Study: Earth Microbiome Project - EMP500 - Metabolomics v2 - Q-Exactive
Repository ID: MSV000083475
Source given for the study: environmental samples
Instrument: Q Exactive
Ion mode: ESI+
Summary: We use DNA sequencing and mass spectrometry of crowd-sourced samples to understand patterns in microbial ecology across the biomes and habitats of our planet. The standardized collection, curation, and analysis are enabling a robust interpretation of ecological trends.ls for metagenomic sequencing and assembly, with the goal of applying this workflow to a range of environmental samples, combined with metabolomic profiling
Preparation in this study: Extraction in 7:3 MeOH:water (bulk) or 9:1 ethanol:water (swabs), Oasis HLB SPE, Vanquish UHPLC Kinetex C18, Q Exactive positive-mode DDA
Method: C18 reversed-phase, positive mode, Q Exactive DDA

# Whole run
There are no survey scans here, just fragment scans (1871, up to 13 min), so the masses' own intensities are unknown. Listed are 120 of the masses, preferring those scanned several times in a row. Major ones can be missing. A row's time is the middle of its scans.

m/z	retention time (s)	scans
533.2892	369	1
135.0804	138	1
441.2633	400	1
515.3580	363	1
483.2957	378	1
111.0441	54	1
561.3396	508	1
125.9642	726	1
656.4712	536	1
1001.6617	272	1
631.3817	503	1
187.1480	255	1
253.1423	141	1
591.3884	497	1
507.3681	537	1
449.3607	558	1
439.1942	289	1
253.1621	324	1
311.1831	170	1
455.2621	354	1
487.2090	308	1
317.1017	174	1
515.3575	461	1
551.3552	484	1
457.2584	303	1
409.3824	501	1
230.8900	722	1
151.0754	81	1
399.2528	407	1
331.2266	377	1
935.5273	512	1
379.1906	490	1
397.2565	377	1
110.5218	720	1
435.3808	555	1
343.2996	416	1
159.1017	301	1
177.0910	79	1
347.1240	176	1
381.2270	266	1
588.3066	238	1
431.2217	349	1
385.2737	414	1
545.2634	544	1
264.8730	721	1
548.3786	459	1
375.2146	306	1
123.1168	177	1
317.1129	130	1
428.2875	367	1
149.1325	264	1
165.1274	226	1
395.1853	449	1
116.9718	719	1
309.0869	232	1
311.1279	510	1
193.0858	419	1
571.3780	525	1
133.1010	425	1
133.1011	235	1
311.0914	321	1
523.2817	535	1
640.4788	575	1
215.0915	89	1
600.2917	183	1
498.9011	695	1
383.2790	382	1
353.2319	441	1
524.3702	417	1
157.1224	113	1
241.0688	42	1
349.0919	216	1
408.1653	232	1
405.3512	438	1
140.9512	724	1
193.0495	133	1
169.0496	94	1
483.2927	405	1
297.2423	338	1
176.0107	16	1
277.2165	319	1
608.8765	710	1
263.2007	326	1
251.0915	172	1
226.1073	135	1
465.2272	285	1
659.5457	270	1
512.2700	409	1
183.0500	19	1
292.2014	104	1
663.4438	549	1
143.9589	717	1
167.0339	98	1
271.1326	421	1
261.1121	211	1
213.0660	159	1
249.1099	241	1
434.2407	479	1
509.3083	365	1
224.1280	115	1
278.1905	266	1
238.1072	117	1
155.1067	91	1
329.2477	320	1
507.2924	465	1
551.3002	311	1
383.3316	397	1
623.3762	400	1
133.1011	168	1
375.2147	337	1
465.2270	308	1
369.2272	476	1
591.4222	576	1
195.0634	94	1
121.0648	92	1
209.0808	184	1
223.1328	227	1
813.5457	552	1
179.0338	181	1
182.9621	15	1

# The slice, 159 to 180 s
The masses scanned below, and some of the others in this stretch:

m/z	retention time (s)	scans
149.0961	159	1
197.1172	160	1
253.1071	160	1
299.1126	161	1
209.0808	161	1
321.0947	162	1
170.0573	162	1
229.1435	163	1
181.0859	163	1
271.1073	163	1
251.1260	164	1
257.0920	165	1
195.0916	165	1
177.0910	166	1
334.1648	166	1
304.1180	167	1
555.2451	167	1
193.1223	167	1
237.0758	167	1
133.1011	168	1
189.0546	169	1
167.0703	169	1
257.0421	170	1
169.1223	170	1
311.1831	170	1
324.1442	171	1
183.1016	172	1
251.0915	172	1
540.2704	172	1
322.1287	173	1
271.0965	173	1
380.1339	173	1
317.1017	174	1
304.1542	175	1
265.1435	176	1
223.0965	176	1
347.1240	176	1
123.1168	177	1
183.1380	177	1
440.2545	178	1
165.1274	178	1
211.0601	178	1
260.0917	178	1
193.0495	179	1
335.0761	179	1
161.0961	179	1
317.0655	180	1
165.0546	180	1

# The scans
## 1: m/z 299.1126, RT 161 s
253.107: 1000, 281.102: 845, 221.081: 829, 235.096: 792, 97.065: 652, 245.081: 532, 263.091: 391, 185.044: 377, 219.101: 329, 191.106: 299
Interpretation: Likely formula C14H18O7 ([M+H]+, ion C14H19O7+).
Peak formulas, by exact mass:
97.065 C6H9O+
185.044 C8H9O5+ loss of C6H10O2
191.106 C12H15O2+ loss of C2H4O5
219.101 C13H15O3+ loss of CH4O4
221.081 C12H13O4+ loss of C2H6O3
235.096 C13H15O4+ loss of CH2O2 + H2O
245.081 C14H13O4+ loss of 3 H2O
253.107 C13H17O5+ loss of CH2O2
263.091 C14H15O5+ loss of 2 H2O
281.102 C14H17O6+ loss of H2O

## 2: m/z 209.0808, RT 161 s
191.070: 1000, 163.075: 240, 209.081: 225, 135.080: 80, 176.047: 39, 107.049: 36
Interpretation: Likely formula C11H12O4 ([M+H]+, ion C11H13O4+).
Peak formulas, by exact mass:
135.080 C9H11O+ loss of C2H2O3
163.075 C10H11O2+ loss of CH2O2
191.070 C11H11O3+ loss of H2O
209.081 C11H13O4+ precursor

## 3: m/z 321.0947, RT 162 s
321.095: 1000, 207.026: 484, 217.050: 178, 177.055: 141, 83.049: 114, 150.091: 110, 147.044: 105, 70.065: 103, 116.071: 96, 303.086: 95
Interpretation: Elutes with scan 1, and together they fit one molecule, C14H18O7, as [M+H]+ there and [M+Na]+ here. From this scan alone: Fragments with one fitting formula: 150.091 C9H12NO+, 116.071 C5H10NO2+, 83.049 C5H7O+, 70.065 C4H8N+. Often a marker: 70.065 (proline immonium); isomers are possible.

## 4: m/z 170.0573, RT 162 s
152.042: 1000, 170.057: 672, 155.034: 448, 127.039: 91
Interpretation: Best ion formula, uncertain: C9H9NNaO+. This ion alone may not settle the call.

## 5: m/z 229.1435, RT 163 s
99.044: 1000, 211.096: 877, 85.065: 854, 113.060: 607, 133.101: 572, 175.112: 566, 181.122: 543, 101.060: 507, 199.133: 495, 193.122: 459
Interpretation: Losses from the precursor: CH2O to 199.133, 2 H2O to 193.122, 3 H2O to 175.112. Fragments with one fitting formula: 113.060 C6H9O2+, 101.060 C5H9O2+, 99.044 C5H7O2+, 85.065 C5H9O+.

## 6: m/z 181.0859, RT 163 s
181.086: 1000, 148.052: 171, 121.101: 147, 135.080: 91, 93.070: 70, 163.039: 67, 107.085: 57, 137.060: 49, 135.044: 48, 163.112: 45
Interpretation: The ion is C10H13O3+.
Peak formulas, by exact mass:
93.070 C7H9+ loss of C3H4O3
107.085 C8H11+ loss of C2H2O3
135.044 C8H7O2+ loss of C2H6O
135.080 C9H11O+ loss of CH2O2
137.060 C8H9O2+ loss of C2H4O
148.052 C9H8O2+•
181.086 C10H13O3+ precursor

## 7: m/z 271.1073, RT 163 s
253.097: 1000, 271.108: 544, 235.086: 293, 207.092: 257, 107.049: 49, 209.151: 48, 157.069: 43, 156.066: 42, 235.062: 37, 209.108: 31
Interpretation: Likely formula C15H14N2O3 ([M+H]+, ion C15H15N2O3+).
Chance of each structure:
0.10 Apaziquone, Cn1c(C=CCO)c(CO)c2c1C(=O)C=C(N1CC1)C2=O as [M+H-H2O]+
0.03 2-[(4-hydroxy-3,5-dimethylphenyl)diazenyl]benzoic acid, Cc1cc(N=Nc2ccccc2C(=O)O)cc(C)c1O as [M+H]+
0.87 other
Peak formulas, by exact mass:
107.049 C7H7O+ loss of C8H8N2O2
156.066 C7H10NO3+ loss of C8H5N
207.092 C14H11N2+ loss of CH2O2 + H2O
235.086 C15H11N2O+ loss of 2 H2O
253.097 C15H13N2O2+ loss of H2O
271.108 C15H15N2O3+ precursor

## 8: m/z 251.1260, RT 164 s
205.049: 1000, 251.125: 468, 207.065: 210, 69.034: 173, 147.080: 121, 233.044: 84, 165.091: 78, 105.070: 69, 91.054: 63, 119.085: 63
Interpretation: Fragments with one fitting formula: 119.085 C9H11+, 105.070 C8H9+, 91.054 C7H7+, 69.034 C4H5O+.

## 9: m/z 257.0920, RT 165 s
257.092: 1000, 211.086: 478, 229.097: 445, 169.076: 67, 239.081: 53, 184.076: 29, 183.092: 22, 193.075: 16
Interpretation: Likely formula C14H12N2O3 ([M+H]+, ion C14H13N2O3+).
Chance of each structure for C14H12N2O3 [M+H]+:
0.28 dichotomine A, CC(O)c1nc(C(=O)O)cc2c1[nH]c1ccccc12
0.72 other
Peak formulas, by exact mass:
169.076 C11H9N2+ loss of C3H4O3
183.092 C12H11N2+ loss of C2H2O3
184.076 C12H10NO+ loss of C2H3NO2
211.086 C13H11N2O+ loss of CH2O2
229.097 C13H13N2O2+ loss of CO
239.081 C14H11N2O2+ loss of H2O
257.092 C14H13N2O3+ precursor

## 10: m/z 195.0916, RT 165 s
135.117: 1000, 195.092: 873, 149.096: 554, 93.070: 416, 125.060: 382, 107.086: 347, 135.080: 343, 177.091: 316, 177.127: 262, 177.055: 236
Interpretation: Best ion formula, uncertain: C13H11N2+. This ion alone may not settle the call. Some main peaks are unassigned, so the spectrum may be mixed.

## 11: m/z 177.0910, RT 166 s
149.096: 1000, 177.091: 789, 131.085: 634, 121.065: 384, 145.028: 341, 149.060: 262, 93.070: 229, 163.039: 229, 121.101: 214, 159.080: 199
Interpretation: The ion is C11H13O2+.
Peak formulas, by exact mass:
93.070 C7H9+ loss of C4H4O2
121.065 C8H9O+ loss of C3H4O
131.085 C10H11+ loss of CH2O2
149.060 C9H9O2+ loss of C2H4
149.096 C10H13O+ loss of CO
159.080 C11H11O+ loss of H2O
177.091 C11H13O2+ precursor

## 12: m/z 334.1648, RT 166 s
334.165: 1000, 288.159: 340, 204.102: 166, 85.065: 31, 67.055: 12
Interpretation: Likely formula C18H23NO5 ([M+H]+, ion C18H24NO5+).
Peak formulas, by exact mass:
85.065 C5H9O+
204.102 C12H14NO2+ loss of C6H10O3
288.159 C17H22NO3+ loss of CH2O2
334.165 C18H24NO5+ precursor

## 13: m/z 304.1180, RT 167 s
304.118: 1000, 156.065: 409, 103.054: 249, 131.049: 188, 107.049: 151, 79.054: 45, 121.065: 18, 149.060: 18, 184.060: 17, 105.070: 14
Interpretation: Likely formula C16H17NO5 ([M+H]+, ion C16H18NO5+).
Peak formulas, by exact mass:
79.054 C6H7+
103.054 C8H7+
107.049 C7H7O+ loss of C9H11NO4
121.065 C8H9O+ loss of C8H9NO4
131.049 C9H7O+ loss of C7H11NO4
149.060 C9H9O2+ loss of C7H9NO3
156.065 C7H10NO3+ loss of C9H8O2
184.060 C8H10NO4+ loss of C8H8O
304.118 C16H18NO5+ precursor

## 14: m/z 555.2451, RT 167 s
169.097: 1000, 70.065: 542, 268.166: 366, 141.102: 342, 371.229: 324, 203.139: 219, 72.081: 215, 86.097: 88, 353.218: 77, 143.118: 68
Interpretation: Likely formula C28H34N4O8 ([M+H]+, ion C28H35N4O8+).
Chance of each structure for C28H34N4O8 [M+H]+:
0.32 COc1c(NC(=O)C(NC(=O)C2CCCN2C(=O)C(C)N)C(C)C)cc2oc(=O)c3c(C)c2c1C(=O)CCC3=O
0.19 CONc1cc2oc(=O)c3c(C)c2c(c1C(=O)C(NC(=O)C1CCCN1C(=O)C(C)N)C(C)C)C(=O)CCC3=O
0.06 CN1CCN(CC(=O)c2ccc(O)c3c2CC2CC4C(N(C)C)C(=O)C(C(N)=O)=C(O)C4(O)C(=O)C2=C3O)CC1
0.43 other
Peak formulas, by exact mass:
70.065 C4H8N+
72.081 C4H10N+
86.097 C5H12N+
141.102 C7H13N2O+
143.118 C7H15N2O+
169.097 C8H13N2O2+
203.139 C9H19N2O3+
268.166 C13H22N3O3+

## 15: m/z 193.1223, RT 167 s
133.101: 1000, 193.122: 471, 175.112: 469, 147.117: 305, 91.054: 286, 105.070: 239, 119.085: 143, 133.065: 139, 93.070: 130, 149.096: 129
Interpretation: [M+H-H2O]+ of C12H18O3; probably Jasmonic acid, CCC=CCC1C(=O)CCC1CC(=O)O or a near isomer.
Chance of each structure for C12H18O3 [M+H-H2O]+:
0.23 Jasmonic acid, CCC=CCC1C(=O)CCC1CC(=O)O
0.77 other
Peak formulas, by exact mass:
91.054 C7H7+ loss of C5H10O2
93.070 C7H9+ loss of C5H8O2
105.070 C8H9+ loss of C4H8O2
119.085 C9H11+ loss of C3H6O2
133.065 C9H9O+ loss of C3H8O
133.101 C10H13+ loss of C2H4O2
147.117 C11H15+ loss of CH2O2
149.096 C10H13O+ loss of C2H4O
175.112 C12H15O+ loss of H2O
193.122 C12H17O2+ precursor

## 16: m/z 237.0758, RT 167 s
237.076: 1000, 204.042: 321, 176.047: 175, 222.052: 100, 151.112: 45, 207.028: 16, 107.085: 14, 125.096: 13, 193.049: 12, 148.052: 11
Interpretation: Likely formula C12H12O5 ([M+H]+, ion C12H13O5+).
Peak formulas, by exact mass:
107.085 C8H11+ loss of C4H2O5
176.047 C10H8O3+•
204.042 C11H8O4+•
207.028 C10H7O5+ loss of C2H6
222.052 C11H10O5+•
237.076 C12H13O5+ precursor

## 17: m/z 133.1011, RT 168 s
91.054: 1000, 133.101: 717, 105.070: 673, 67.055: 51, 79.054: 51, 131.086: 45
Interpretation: The ion is C10H13+. Possibly formed in the source.
Peak formulas, by exact mass:
67.055 C5H7+ loss of C5H6
79.054 C6H7+ loss of C4H6
91.054 C7H7+ loss of C3H6
105.070 C8H9+ loss of C2H4
133.101 C10H13+ precursor

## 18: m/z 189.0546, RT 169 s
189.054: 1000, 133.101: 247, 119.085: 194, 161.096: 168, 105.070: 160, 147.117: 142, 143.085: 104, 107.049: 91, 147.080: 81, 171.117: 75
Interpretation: Best ion formula, uncertain: C11H9O3+. This ion alone may not settle the call.

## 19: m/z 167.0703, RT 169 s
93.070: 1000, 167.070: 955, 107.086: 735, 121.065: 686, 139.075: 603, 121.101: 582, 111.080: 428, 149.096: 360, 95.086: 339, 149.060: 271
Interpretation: Likely formula C9H10O3 ([M+H]+, ion C9H11O3+).
Peak formulas, by exact mass:
93.070 C7H9+ loss of C2H2O3
95.086 C7H11+ loss of C2O3
111.080 C7H11O+ loss of C2O2
121.065 C8H9O+ loss of CH2O2
139.075 C8H11O2+ loss of CO
149.060 C9H9O2+ loss of H2O
167.070 C9H11O3+ precursor

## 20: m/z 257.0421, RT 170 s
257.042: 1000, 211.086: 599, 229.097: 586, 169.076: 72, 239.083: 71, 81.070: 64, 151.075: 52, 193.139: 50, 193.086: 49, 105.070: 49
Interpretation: Fragments with one fitting formula: 105.070 C8H9+.

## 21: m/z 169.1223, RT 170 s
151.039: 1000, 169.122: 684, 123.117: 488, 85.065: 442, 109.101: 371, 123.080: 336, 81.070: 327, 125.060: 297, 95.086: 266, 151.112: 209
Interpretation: Likely formula C10H16O2 ([M+H]+, ion C10H17O2+).
Chance of each structure for C10H16O2 [M+H]+:
0.20 Jasmine lactone, CCC=CCC1CCCC(=O)O1
0.07 Chrysanthemic acid, CC(C)=CC1C(C(=O)O)C1(C)C
0.04 Geranic acid, CC(C)=CCCC(C)=CC(=O)O
0.03 C=C(C)C(=O)CCC(C)=CCO
0.66 other
Peak formulas, by exact mass:
81.070 C6H9+ loss of C4H8O2
85.065 C5H9O+ loss of C5H8O
95.086 C7H11+ loss of C3H6O2
109.101 C8H13+ loss of C2H4O2
123.080 C8H11O+ loss of C2H6O
123.117 C9H15+ loss of CH2O2
125.060 C7H9O2+ loss of C3H8
151.112 C10H15O+ loss of H2O
169.122 C10H17O2+ precursor

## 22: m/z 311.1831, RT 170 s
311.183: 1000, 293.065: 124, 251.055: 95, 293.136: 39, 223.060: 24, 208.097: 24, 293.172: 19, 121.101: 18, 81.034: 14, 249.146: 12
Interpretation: Losses from the precursor: H2O to 293.172. Fragments with one fitting formula: 81.034 C5H5O+.

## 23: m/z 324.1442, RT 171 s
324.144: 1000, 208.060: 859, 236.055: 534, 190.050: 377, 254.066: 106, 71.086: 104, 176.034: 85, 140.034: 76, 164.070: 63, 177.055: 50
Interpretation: Likely formula C16H21NO6 ([M+H]+, ion C16H22NO6+).
Peak formulas, by exact mass:
71.086 C5H11+
140.034 C6H6NO3+ loss of C10H16O3
164.070 C9H10NO2+ loss of C7H12O4
176.034 C9H6NO3+ loss of C7H16O3
177.055 C10H9O3+ loss of C6H13NO3
190.050 C10H8NO3+ loss of C6H14O3
208.060 C10H10NO4+ loss of C6H12O2
236.055 C11H10NO5+ loss of C5H12O
254.066 C11H12NO6+ loss of C5H10
324.144 C16H22NO6+ precursor

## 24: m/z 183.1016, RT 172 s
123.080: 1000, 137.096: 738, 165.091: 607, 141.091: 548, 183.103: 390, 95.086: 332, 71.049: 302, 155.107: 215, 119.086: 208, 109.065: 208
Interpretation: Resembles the [M+H]+ spectrum of Dihydroactinidiolide (CC1(C)CCCC2(C)OC(=O)C=C12, m/z 181.1223); the precursor differs by +O -CH2. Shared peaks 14, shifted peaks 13. So [M+H]+ of C10H14O3. The scaffold is a hypothesis.
Peak formulas, by exact mass:
71.049 C4H7O+ loss of C6H8O2
95.086 C7H11+ loss of C3H4O3
109.065 C7H9O+ loss of C3H6O2
119.086 C9H11+ loss of CH2O2 + H2O
123.080 C8H11O+ loss of C2H4O2
137.096 C9H13O+ loss of CH2O2
155.107 C9H15O2+ loss of CO
165.091 C10H13O2+ loss of H2O
183.103 C10H15O3+ precursor

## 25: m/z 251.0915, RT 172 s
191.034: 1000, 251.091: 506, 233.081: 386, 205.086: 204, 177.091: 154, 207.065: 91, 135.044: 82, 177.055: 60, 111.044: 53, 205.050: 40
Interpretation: Likely formula C13H14O5 ([M+H]+, ion C13H15O5+). Likely class: Isocoumarins and derivatives.
Chance of each structure for C13H14O5 [M+H]+:
0.15 COc1cc(O)c2c(=O)oc(CC(C)O)cc2c1
0.85 other
Peak formulas, by exact mass:
111.044 C6H7O2+ loss of C7H8O3
135.044 C8H7O2+ loss of C5H8O3
177.055 C10H9O3+ loss of C3H6O2
177.091 C11H13O2+ loss of C2H2O3
191.034 C10H7O4+ loss of C3H8O
205.086 C12H13O3+ loss of CH2O2
207.065 C11H11O4+ loss of C2H4O
233.081 C13H13O4+ loss of H2O
251.091 C13H15O5+ precursor

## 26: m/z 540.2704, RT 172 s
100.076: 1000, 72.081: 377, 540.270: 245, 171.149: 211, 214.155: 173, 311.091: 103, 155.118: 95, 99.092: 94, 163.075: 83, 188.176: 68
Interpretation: Likely formula C29H37N3O7 ([M+H]+, ion C29H38N3O7+).
Peak formulas, by exact mass:
72.081 C4H10N+
99.092 C5H11N2+
100.076 C5H10NO+
155.118 C8H15N2O+
163.075 C10H11O2+
171.149 C9H19N2O+
188.176 C9H22N3O+
214.155 C10H20N3O2+
311.091 C18H15O5+
540.270 C29H38N3O7+ precursor

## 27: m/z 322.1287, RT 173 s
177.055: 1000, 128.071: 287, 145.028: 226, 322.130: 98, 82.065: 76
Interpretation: Likely formula C16H19NO6 ([M+H]+, ion C16H20NO6+). Likely class: Cinnamic acids and derivatives.
Chance of each structure for C16H19NO6 [M+H]+:
0.10 COc1cc(C=CC(=O)OC2CCNC(C(=O)O)C2)ccc1O (in silico)
0.05 COc1cc(C=CC(=O)O)ccc1OC(=O)CNC(=O)C(C)C (in silico)
0.85 other
Peak formulas, by exact mass:
82.065 C5H8N+
128.071 C6H10NO2+ loss of C10H10O4
145.028 C9H5O2+ loss of C7H15NO4
177.055 C10H9O3+ loss of C6H11NO3
322.130 C16H20NO6+ precursor

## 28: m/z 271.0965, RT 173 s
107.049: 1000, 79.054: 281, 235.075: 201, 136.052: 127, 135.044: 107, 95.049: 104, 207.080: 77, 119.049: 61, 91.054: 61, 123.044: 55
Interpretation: The ion is C16H15O4+.
Peak formulas, by exact mass:
79.054 C6H7+ loss of C10H8O4
91.054 C7H7+ loss of C9H8O4
95.049 C6H7O+ loss of C10H8O3
107.049 C7H7O+ loss of C9H8O3
119.049 C8H7O+ loss of C8H8O3
123.044 C7H7O2+ loss of C9H8O2
135.044 C8H7O2+ loss of C8H8O2
136.052 C8H8O2+•
207.080 C15H11O+ loss of CH2O2 + H2O
235.075 C16H11O2+ loss of 2 H2O

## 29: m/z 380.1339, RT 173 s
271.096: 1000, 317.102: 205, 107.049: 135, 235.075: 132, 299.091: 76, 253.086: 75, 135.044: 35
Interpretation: Likely formula C18H18O8 ([M+NH4]+, ion C18H22NO8+).
Peak formulas, by exact mass:
107.049 C7H7O+
235.075 C16H11O2+
253.086 C16H13O3+
271.096 C16H15O4+ loss of C2H7NO4
299.091 C17H15O5+
317.102 C17H17O6+ loss of CH5NO2

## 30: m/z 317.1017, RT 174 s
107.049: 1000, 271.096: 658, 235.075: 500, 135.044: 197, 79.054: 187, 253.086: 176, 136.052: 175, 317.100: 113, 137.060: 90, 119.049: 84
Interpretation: The ion is C17H17O6+.
Peak formulas, by exact mass:
79.054 C6H7+
107.049 C7H7O+
119.049 C8H7O+ loss of C9H10O5
135.044 C8H7O2+ loss of C9H10O4
136.052 C8H8O2+•
137.060 C8H9O2+ loss of C9H8O4
235.075 C16H11O2+
253.086 C16H13O3+ loss of CH2O2 + H2O
271.096 C16H15O4+ loss of CH2O2
317.100 C17H17O6+ precursor

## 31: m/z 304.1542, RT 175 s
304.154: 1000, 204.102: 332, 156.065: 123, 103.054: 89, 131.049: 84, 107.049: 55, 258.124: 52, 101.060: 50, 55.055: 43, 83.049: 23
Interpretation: The ion is C17H22NO4+.
Peak formulas, by exact mass:
55.055 C4H7+
83.049 C5H7O+
101.060 C5H9O2+
103.054 C8H7+
107.049 C7H7O+ loss of C10H15NO3
131.049 C9H7O+ loss of C8H15NO3
156.065 C7H10NO3+ loss of C10H12O
204.102 C12H14NO2+ loss of C5H8O2
304.154 C17H22NO4+ precursor

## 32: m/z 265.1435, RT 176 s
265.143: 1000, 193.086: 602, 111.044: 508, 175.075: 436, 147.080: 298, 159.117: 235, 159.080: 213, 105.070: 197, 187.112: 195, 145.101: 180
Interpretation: The ion is C15H21O4+.
Peak formulas, by exact mass:
105.070 C8H9+ loss of C7H12O4
111.044 C6H7O2+ loss of C9H14O2
145.101 C11H13+ loss of C4H8O4
147.080 C10H11O+ loss of C5H10O3
159.080 C11H11O+ loss of C4H10O3
159.117 C12H15+ loss of C3H6O4
175.075 C11H11O2+ loss of C4H10O2
187.112 C13H15O+ loss of C2H6O3
193.086 C11H13O3+ loss of C4H8O
265.143 C15H21O4+ precursor

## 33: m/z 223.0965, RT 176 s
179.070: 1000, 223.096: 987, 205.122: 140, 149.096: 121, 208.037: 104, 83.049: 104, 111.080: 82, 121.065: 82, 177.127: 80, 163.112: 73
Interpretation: The ion is C12H15O4+.
Peak formulas, by exact mass:
83.049 C5H7O+ loss of C7H8O3
111.080 C7H11O+ loss of C5H4O3
121.065 C8H9O+ loss of C4H6O3
149.096 C10H13O+ loss of C2H2O3
179.070 C10H11O3+ loss of C2H4O
223.096 C12H15O4+ precursor

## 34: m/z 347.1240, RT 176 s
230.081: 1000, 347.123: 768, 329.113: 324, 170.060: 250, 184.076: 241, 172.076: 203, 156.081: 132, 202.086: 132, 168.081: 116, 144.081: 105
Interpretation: Likely formula C17H18N2O6 ([M+H]+, ion C17H19N2O6+).
Peak formulas, by exact mass:
144.081 C10H10N+
156.081 C11H10N+ loss of C6H9NO6
168.081 C12H10N+ loss of C5H9NO6
170.060 C11H8NO+ loss of C6H11NO5
172.076 C11H10NO+ loss of C6H9NO5
184.076 C12H10NO+ loss of C5H9NO5
202.086 C12H12NO2+ loss of C5H7NO4
230.081 C13H12NO3+ loss of C4H7NO3
329.113 C17H17N2O5+ loss of H2O
347.123 C17H19N2O6+ precursor

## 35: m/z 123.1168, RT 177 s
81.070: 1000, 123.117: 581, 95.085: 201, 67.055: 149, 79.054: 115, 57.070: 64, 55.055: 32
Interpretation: The ion is C9H15+.
Peak formulas, by exact mass:
57.070 C4H9+ loss of C5H6
67.055 C5H7+ loss of C4H8
79.054 C6H7+ loss of C3H8
81.070 C6H9+ loss of C3H6
95.085 C7H11+ loss of C2H4
123.117 C9H15+ precursor

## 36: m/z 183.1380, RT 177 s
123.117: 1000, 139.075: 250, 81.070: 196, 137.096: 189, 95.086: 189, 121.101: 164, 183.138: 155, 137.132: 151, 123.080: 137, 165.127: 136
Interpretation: Likely formula C11H18O2 ([M+H]+, ion C11H19O2+).
Chance of each structure for C11H18O2 [M+H]+:
0.09 CC1(C)CCCC2(C)OC(=O)CC12
0.07 6-(3-hexenyl)tetrahydro-2H-pyran-2-one, CCC=CCCC1CCCC(=O)O1
0.84 other
Peak formulas, by exact mass:
81.070 C6H9+ loss of C5H10O2
95.086 C7H11+ loss of C4H8O2
123.080 C8H11O+ loss of C3H8O
123.117 C9H15+ loss of C2H4O2
137.096 C9H13O+ loss of C2H6O
137.132 C10H17+ loss of CH2O2
139.075 C8H11O2+ loss of C3H8
165.127 C11H17O+ loss of H2O
183.138 C11H19O2+ precursor

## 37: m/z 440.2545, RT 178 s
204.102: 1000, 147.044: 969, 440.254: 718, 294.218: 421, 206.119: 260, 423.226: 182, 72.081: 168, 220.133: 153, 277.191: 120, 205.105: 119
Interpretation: The ion is C25H34N3O4+. Likely class: Cinnamic acids and derivatives.
Peak formulas, by exact mass:
72.081 C4H10N+
147.044 C9H7O2+
204.102 C12H14NO2+
220.133 C13H18NO2+
277.191 C16H25N2O2+ loss of C9H9NO2
294.218 C16H28N3O2+ loss of C9H6O2
423.226 C25H31N2O4+ loss of NH3
440.254 C25H34N3O4+ precursor

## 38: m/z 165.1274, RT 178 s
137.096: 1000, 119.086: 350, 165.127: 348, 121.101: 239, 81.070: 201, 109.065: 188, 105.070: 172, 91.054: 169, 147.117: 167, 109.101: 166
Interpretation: Comes out with scan 36, and the two masses fit one molecule, C11H18O2, as [M+H]+ there and [M+H-H2O]+ here. So this ion is probably C11H17O+.
Peak formulas, by exact mass:
81.070 C6H9+ loss of C5H8O
91.054 C7H7+ loss of C4H10O
105.070 C8H9+ loss of C3H8O
109.065 C7H9O+ loss of C4H8
109.101 C8H13+ loss of C3H4O
119.086 C9H11+ loss of C2H6O
137.096 C9H13O+ loss of C2H4
147.117 C11H15+ loss of H2O
165.127 C11H17O+ precursor

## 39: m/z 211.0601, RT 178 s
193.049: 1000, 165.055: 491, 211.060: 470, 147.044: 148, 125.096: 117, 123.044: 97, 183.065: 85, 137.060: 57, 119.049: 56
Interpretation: The ion is C10H11O5+.
Peak formulas, by exact mass:
119.049 C8H7O+ loss of C2H4O4
123.044 C7H7O2+ loss of C3H4O3
137.060 C8H9O2+ loss of C2H2O3
147.044 C9H7O2+ loss of CH2O2 + H2O
165.055 C9H9O3+ loss of CH2O2
183.065 C9H11O4+ loss of CO
193.049 C10H9O4+ loss of H2O
211.060 C10H11O5+ precursor

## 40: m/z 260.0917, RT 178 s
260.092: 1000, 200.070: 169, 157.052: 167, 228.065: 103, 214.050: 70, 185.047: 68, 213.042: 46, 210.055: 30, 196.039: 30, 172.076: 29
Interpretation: Likely formula C14H13NO4 ([M+H]+, ion C14H14NO4+).
Peak formulas, by exact mass:
157.052 C10H7NO+•
172.076 C11H10NO+ loss of C3H4O3
185.047 C11H7NO2+•
200.070 C12H10NO2+ loss of C2H4O2
210.055 C13H8NO2+
213.042 C12H7NO3+•
214.050 C12H8NO3+ loss of C2H6O
228.065 C13H10NO3+ loss of CH4O
260.092 C14H14NO4+ precursor

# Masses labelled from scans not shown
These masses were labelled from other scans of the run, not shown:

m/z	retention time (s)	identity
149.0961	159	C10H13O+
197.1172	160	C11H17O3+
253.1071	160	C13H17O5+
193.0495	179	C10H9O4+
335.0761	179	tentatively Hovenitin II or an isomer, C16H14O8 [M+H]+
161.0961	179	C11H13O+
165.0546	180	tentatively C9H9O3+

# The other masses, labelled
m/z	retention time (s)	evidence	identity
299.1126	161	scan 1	probably C14H18O7 [M+H]+
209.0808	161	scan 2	probably C11H12O4 [M+H]+
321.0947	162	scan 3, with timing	probably [M+Na]+ of the molecule that gives 299.1126 (C14H18O7)
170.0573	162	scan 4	tentatively C9H9NNaO+
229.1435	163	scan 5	no label
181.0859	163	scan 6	C10H13O3+
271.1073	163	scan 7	probably C15H14N2O3 [M+H]+
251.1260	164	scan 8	no label
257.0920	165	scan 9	probably C14H12N2O3 [M+H]+
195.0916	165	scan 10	tentatively C13H11N2+ (the spectrum may be mixed)
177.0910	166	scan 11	C11H13O2+
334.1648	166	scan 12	probably C18H23NO5 [M+H]+
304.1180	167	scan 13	probably C16H17NO5 [M+H]+
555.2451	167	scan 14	probably C28H34N4O8 [M+H]+
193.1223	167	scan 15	likely Jasmonic acid or an isomer, C12H18O3 [M+H-H2O]+
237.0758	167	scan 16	probably C12H12O5 [M+H]+
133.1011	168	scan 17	C10H13+
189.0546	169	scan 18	tentatively C11H9O3+
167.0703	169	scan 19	probably C9H10O3 [M+H]+
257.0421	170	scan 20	no label
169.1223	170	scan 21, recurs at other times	probably C10H16O2 [M+H]+ (perhaps background, or a peak's tail)
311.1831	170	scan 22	no label
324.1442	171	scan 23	probably C16H21NO6 [M+H]+
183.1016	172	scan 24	probably C10H14O3 [M+H]+
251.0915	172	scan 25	probably C13H14O5 [M+H]+
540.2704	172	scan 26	probably C29H37N3O7 [M+H]+
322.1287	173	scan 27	probably C16H19NO6 [M+H]+
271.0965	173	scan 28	C16H15O4+
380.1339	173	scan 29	probably C18H18O8 [M+NH4]+
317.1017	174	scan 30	C17H17O6+
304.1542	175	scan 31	C17H22NO4+
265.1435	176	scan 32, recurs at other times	C15H21O4+ (perhaps background, or a peak's tail)
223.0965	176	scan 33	C12H15O4+
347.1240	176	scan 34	probably C17H18N2O6 [M+H]+
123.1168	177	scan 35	C9H15+
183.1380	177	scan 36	probably C11H18O2 [M+H]+
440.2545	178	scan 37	C25H34N3O4+
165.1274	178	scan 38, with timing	probably [M+H-H2O]+ of the molecule that gives 183.1380 (C11H18O2)
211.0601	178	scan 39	C10H11O5+
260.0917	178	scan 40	probably C14H13NO4 [M+H]+
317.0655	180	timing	probably [M+H-H2O]+ of the molecule that gives 335.0761 (tentatively Hovenitin II or an isomer)

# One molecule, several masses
- At 161 s, 2 masses probably come from one molecule, C14H18O7: 299.1126 [M+H]+ and 321.0947 [M+Na]+.
- At 177 s, 2 masses probably come from one molecule, C11H18O2: 183.1380 [M+H]+ and 165.1274 [M+H-H2O]+.
- At 179 s, 2 masses probably come from one molecule, tentatively Hovenitin II or an isomer (C16H14O8): 335.0761 [M+H]+ and 317.0655 [M+H-H2O]+.